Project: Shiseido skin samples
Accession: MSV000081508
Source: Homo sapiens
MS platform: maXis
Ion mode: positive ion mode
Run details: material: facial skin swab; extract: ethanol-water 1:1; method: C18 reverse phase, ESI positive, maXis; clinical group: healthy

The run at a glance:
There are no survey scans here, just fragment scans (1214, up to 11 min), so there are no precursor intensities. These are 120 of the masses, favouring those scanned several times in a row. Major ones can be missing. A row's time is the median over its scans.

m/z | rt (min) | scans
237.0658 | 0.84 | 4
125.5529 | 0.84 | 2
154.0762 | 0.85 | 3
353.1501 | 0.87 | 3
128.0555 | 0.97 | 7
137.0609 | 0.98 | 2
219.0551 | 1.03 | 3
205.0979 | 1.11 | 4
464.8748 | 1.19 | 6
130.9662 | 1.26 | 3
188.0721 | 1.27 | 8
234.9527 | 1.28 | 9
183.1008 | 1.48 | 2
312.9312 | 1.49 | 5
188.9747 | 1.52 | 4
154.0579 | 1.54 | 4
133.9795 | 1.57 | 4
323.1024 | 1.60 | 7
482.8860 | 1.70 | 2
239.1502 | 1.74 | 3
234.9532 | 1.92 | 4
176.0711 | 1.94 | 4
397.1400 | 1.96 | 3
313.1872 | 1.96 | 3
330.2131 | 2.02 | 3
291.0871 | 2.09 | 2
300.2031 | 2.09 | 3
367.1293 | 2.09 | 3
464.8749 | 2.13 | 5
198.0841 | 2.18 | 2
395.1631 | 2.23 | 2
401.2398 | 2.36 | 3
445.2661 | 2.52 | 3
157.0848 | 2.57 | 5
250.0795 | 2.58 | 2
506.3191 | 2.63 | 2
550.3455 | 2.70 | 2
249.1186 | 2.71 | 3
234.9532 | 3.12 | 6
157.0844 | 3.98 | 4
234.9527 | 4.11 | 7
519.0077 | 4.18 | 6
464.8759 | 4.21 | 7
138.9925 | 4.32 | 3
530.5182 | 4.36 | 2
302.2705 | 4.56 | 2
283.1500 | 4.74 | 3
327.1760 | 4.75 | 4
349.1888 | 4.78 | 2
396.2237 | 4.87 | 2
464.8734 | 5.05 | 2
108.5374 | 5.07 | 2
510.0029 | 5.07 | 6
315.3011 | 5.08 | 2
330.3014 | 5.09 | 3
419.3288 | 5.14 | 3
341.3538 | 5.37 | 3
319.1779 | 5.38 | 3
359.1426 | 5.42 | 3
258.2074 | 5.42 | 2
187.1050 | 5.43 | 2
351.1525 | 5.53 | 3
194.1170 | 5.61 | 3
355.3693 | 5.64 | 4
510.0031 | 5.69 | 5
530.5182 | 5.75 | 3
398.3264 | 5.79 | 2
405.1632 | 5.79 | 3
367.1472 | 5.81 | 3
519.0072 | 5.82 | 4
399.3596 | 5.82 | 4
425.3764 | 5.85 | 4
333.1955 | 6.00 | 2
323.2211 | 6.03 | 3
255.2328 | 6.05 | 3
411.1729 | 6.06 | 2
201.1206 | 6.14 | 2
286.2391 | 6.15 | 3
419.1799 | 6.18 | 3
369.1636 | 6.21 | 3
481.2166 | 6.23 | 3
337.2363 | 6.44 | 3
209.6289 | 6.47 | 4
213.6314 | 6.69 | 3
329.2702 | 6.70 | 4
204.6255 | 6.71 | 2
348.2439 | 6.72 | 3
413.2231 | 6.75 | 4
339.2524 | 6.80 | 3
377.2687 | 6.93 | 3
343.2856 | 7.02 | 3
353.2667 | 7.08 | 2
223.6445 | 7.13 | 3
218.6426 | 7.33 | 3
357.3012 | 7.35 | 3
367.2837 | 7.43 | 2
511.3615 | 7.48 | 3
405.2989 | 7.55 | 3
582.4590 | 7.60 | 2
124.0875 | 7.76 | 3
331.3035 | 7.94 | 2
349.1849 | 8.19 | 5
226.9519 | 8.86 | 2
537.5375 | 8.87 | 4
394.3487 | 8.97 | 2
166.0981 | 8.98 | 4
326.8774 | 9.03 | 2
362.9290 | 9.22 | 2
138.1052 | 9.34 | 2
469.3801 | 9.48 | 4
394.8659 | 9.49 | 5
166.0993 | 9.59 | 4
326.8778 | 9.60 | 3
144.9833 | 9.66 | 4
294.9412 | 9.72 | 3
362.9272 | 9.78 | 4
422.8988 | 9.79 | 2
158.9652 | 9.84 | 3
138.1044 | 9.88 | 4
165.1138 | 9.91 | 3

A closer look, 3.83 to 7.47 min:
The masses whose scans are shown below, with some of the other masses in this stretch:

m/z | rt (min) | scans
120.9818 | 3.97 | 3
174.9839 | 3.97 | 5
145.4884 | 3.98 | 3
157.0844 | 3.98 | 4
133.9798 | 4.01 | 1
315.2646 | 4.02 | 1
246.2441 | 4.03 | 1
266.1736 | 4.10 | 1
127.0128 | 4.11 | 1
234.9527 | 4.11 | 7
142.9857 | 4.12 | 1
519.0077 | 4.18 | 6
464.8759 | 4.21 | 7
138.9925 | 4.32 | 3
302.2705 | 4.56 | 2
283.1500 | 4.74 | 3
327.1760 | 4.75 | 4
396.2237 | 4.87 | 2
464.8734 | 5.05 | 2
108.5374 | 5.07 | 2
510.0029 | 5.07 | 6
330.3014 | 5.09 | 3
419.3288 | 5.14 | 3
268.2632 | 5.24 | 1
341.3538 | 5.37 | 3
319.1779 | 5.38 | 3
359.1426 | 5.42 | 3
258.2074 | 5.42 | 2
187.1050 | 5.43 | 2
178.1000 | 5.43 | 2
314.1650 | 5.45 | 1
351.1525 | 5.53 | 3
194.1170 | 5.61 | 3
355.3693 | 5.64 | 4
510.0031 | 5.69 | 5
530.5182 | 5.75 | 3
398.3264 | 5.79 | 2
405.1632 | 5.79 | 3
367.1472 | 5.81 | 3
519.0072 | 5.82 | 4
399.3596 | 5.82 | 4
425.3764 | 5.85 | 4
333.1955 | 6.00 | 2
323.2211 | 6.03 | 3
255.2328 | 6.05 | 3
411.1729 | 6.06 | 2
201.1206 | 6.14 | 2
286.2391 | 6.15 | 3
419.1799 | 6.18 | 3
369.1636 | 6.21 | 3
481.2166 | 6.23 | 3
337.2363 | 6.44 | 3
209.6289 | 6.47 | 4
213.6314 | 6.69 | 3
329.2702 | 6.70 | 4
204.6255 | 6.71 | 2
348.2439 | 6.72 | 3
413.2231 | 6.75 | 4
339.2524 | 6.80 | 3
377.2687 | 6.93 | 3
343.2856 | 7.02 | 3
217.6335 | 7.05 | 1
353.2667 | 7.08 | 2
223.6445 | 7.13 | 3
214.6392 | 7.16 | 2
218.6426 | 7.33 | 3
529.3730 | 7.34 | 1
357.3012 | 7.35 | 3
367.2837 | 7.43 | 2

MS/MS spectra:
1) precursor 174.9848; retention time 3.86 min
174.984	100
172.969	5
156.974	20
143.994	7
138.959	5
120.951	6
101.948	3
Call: Reads as inorganic or metal-containing ion. A better scan would help confirm this.

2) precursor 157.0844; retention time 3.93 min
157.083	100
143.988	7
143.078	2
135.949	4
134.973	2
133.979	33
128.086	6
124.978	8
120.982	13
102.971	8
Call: Tentative composition C6H14NaO3+. A better scan would help confirm this.

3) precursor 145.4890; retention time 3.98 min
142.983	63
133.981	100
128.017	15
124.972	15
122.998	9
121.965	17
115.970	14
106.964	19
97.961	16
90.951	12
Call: Reads as inorganic or metal-containing ion.

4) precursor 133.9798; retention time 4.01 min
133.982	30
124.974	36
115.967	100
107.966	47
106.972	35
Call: Reads as inorganic or metal-containing ion.

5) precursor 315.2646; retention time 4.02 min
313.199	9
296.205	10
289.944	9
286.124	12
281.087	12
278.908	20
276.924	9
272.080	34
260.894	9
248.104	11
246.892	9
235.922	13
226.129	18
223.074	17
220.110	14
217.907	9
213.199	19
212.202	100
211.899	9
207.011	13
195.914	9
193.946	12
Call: The ion is C17H35N2O3+. A better scan would help confirm this. Much of the strong signal is not assigned to this ion.

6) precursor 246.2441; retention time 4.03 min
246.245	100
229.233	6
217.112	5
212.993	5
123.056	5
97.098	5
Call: Tentative composition C14H32NO2+. A better scan would help confirm this.

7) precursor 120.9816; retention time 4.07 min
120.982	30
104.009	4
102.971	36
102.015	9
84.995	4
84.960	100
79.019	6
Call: Reads as inorganic or metal-containing ion. A better scan would help confirm this.

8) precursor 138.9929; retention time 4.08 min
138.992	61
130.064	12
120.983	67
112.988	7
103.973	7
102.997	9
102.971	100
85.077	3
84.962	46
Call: Probably not a sample metabolite as such: calcium adduct ion, CaCH7O5+.

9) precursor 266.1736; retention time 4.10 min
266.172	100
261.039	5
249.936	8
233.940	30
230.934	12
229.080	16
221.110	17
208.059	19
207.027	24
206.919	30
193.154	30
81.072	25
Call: Tentative composition C13H25NNaO3+. This ion alone may not settle the call.

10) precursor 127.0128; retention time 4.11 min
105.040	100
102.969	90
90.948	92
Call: Reads as inorganic or metal-containing ion. A better scan would help confirm this.

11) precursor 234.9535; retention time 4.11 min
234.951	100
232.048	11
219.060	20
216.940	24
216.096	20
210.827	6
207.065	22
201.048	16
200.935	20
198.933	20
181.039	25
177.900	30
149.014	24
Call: Reads as inorganic or metal-containing ion. A better scan would help confirm this.

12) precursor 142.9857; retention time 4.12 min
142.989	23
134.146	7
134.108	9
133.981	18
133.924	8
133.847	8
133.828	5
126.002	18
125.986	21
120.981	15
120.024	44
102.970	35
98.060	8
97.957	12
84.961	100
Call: Reads as inorganic or metal-containing ion.

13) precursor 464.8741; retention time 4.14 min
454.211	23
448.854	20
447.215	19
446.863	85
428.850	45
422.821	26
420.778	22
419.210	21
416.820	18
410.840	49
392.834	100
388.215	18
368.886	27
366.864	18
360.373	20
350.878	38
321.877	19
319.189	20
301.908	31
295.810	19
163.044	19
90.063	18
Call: Precursor loses H2O to 446.863, 2 H2O to 428.850, 3 H2O to 410.840.

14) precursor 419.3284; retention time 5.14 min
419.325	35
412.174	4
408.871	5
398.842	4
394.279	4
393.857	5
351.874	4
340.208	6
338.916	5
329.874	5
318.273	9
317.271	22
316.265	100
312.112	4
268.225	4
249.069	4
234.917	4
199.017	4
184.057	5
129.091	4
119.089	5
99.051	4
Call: Tentative composition C25H43N2O3+.
Peaks: 419.325: precursor; 316.265: C21H34NO+ loss of C4H9NO2; 268.225: C16H30NO2+ loss of C9H13NO
Structure candidates, most likely first: CC(C)NC(=O)OC(C)C1CCC2C3CCC4N(C)C(=O)CCC4(C)C3CCC12C as [M+H]+ 4%; COCCNC(=O)C(C)C1CCC2(C)CCC(NC(=O)C3CCCCC3)C(C)C2C1O as [M+H-H2O]+ 3%; CC(C(=O)NC1CC1)C1CCC2(C)CCC(NC(=O)C3CCCCC3)C(C)C2C1O as [M+H]+ 3%; other 90%

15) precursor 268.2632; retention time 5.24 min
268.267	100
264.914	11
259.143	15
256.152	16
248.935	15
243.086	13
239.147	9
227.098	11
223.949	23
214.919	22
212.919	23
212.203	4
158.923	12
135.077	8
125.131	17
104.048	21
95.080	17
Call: Precursor loses C4H8 to 212.203. Fragments with one fitting formula: 125.131 C9H17+.

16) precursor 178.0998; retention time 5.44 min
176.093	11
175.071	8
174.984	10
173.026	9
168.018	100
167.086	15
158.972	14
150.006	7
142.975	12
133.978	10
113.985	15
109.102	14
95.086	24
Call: Fragments with one fitting formula: 109.102 C8H13+, 95.086 C7H11+.

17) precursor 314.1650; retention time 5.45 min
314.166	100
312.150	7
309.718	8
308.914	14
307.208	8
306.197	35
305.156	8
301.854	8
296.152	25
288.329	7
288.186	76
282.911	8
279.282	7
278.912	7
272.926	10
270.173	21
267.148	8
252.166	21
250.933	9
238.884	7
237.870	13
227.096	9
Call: Precursor loses H2O to 296.152, CO2 to 270.173.

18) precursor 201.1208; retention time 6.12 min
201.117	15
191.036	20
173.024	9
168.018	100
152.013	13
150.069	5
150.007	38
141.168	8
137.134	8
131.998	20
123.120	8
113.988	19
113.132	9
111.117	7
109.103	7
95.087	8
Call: Fragments with one fitting formula: 137.134 C10H17+.

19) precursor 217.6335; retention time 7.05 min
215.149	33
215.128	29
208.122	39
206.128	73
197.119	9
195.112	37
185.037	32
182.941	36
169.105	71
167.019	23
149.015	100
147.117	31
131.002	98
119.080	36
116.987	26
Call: No confident match or formula.

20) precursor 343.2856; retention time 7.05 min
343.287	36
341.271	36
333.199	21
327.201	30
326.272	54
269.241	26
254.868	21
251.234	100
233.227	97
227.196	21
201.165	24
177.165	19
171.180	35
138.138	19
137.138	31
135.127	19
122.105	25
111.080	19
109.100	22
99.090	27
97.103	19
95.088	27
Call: Tentative composition C20H39O4+. A better scan would help confirm this. Much of the strong signal is not assigned to this ion.

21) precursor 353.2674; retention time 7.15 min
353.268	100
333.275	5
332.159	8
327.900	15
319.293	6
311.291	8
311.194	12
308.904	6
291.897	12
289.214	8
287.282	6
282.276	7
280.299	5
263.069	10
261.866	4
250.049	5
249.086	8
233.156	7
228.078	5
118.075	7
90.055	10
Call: Tentative composition C19H38NaO4+. This ion alone may not settle the call.

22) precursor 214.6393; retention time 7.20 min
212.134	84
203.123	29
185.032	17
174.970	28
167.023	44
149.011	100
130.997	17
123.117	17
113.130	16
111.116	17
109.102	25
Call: Unknown.

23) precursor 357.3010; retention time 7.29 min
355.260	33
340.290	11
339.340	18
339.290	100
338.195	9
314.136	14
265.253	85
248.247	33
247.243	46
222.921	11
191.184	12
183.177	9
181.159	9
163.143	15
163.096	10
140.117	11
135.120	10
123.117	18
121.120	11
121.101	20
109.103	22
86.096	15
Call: Precursor loses H2O to 339.290. Fragments with one fitting formula: 109.103 C8H13+, 86.096 C5H12N+.

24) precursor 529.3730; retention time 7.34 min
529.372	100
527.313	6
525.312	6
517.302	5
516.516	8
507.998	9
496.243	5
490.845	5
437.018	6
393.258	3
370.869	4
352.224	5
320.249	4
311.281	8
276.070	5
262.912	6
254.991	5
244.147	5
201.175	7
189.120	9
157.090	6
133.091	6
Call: Tentative composition C27H54NaO8+. This ion alone may not settle the call.

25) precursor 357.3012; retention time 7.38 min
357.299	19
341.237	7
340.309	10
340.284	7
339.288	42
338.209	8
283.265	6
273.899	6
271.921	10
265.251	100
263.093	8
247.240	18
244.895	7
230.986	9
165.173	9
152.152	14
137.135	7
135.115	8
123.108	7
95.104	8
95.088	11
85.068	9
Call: C21H41O4+; most likely C21H40O4 as [M+H]+. No structure assigned.
Peaks: 357.299: precursor; 339.288: C21H39O3+ loss of H2O; 283.265: C18H35O2+ loss of C3H6O2; 265.251: C18H33O+ loss of C3H8O3; 247.240: C18H31+

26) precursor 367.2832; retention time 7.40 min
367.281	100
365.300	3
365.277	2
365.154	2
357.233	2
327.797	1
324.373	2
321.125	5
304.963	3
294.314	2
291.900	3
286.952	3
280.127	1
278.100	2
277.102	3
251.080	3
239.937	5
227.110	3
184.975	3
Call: Tentative composition C20H40NaO4+. This ion alone may not settle the call.

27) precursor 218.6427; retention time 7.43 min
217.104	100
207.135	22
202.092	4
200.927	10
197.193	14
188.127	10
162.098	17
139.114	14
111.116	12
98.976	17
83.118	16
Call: Not annotated.

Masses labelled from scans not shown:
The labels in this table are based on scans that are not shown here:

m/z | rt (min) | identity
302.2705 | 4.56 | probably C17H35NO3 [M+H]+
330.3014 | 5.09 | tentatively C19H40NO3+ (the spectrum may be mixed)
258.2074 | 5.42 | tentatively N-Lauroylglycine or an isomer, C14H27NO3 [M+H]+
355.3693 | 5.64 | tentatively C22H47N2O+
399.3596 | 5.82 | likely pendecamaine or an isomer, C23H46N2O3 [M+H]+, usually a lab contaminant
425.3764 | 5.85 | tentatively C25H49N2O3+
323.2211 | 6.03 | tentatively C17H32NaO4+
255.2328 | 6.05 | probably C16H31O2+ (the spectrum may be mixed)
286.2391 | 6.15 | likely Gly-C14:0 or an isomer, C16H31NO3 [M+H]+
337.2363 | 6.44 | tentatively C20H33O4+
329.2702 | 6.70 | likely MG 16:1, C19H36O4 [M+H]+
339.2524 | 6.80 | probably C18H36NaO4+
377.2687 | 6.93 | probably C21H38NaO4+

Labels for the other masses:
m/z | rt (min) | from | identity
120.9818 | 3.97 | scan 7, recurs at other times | probably an inorganic or metal-containing ion (perhaps background, or a peak's tail)
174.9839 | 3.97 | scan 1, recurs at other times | probably an inorganic or metal-containing ion (perhaps background, or a peak's tail)
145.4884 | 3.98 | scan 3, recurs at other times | probably an inorganic or metal-containing ion (perhaps background, or a peak's tail)
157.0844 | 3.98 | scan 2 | tentatively C6H14NaO3+
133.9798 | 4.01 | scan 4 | probably an inorganic or metal-containing ion
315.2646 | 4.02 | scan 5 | probably C17H35N2O3+ (the spectrum may be mixed)
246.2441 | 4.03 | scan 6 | tentatively C14H32NO2+
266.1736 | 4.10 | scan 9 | tentatively C13H25NNaO3+
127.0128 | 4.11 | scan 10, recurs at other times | probably an inorganic or metal-containing ion (perhaps background, or a peak's tail)
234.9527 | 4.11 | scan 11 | probably an inorganic or metal-containing ion
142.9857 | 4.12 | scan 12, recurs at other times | probably an inorganic or metal-containing ion (perhaps background, or a peak's tail)
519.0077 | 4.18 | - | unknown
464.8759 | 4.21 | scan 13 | unknown
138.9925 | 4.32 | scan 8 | probably a calcium adduct ion
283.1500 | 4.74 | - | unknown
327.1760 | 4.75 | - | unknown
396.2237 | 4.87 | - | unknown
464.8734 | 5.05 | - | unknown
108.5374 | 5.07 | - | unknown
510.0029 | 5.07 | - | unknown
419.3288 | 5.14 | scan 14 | tentatively C25H43N2O3+
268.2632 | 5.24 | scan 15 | unknown
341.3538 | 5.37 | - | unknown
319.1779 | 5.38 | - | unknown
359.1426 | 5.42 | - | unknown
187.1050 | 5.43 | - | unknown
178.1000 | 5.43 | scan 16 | unknown
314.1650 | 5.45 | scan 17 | unknown
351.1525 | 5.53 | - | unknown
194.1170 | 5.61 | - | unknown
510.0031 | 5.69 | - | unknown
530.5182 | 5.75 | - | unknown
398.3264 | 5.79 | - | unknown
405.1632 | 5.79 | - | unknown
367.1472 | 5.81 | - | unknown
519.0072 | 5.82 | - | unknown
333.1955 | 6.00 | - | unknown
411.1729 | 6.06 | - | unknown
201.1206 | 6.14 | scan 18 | unknown
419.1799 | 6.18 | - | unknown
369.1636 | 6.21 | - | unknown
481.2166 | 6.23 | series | probably a PEG-type polymer or detergent, in a series 44.026 Da apart in neutral mass
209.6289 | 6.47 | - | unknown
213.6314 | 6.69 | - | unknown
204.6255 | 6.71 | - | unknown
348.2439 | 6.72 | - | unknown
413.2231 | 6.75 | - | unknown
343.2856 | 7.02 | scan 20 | tentatively C20H39O4+ (the spectrum may be mixed)
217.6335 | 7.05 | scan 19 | unknown
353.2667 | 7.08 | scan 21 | tentatively C19H38NaO4+
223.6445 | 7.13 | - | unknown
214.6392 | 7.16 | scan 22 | unknown
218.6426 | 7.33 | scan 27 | unknown
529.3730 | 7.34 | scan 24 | tentatively C27H54NaO8+
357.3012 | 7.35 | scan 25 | probably C21H40O4 [M+H]+
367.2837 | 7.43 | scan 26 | tentatively C20H40NaO4+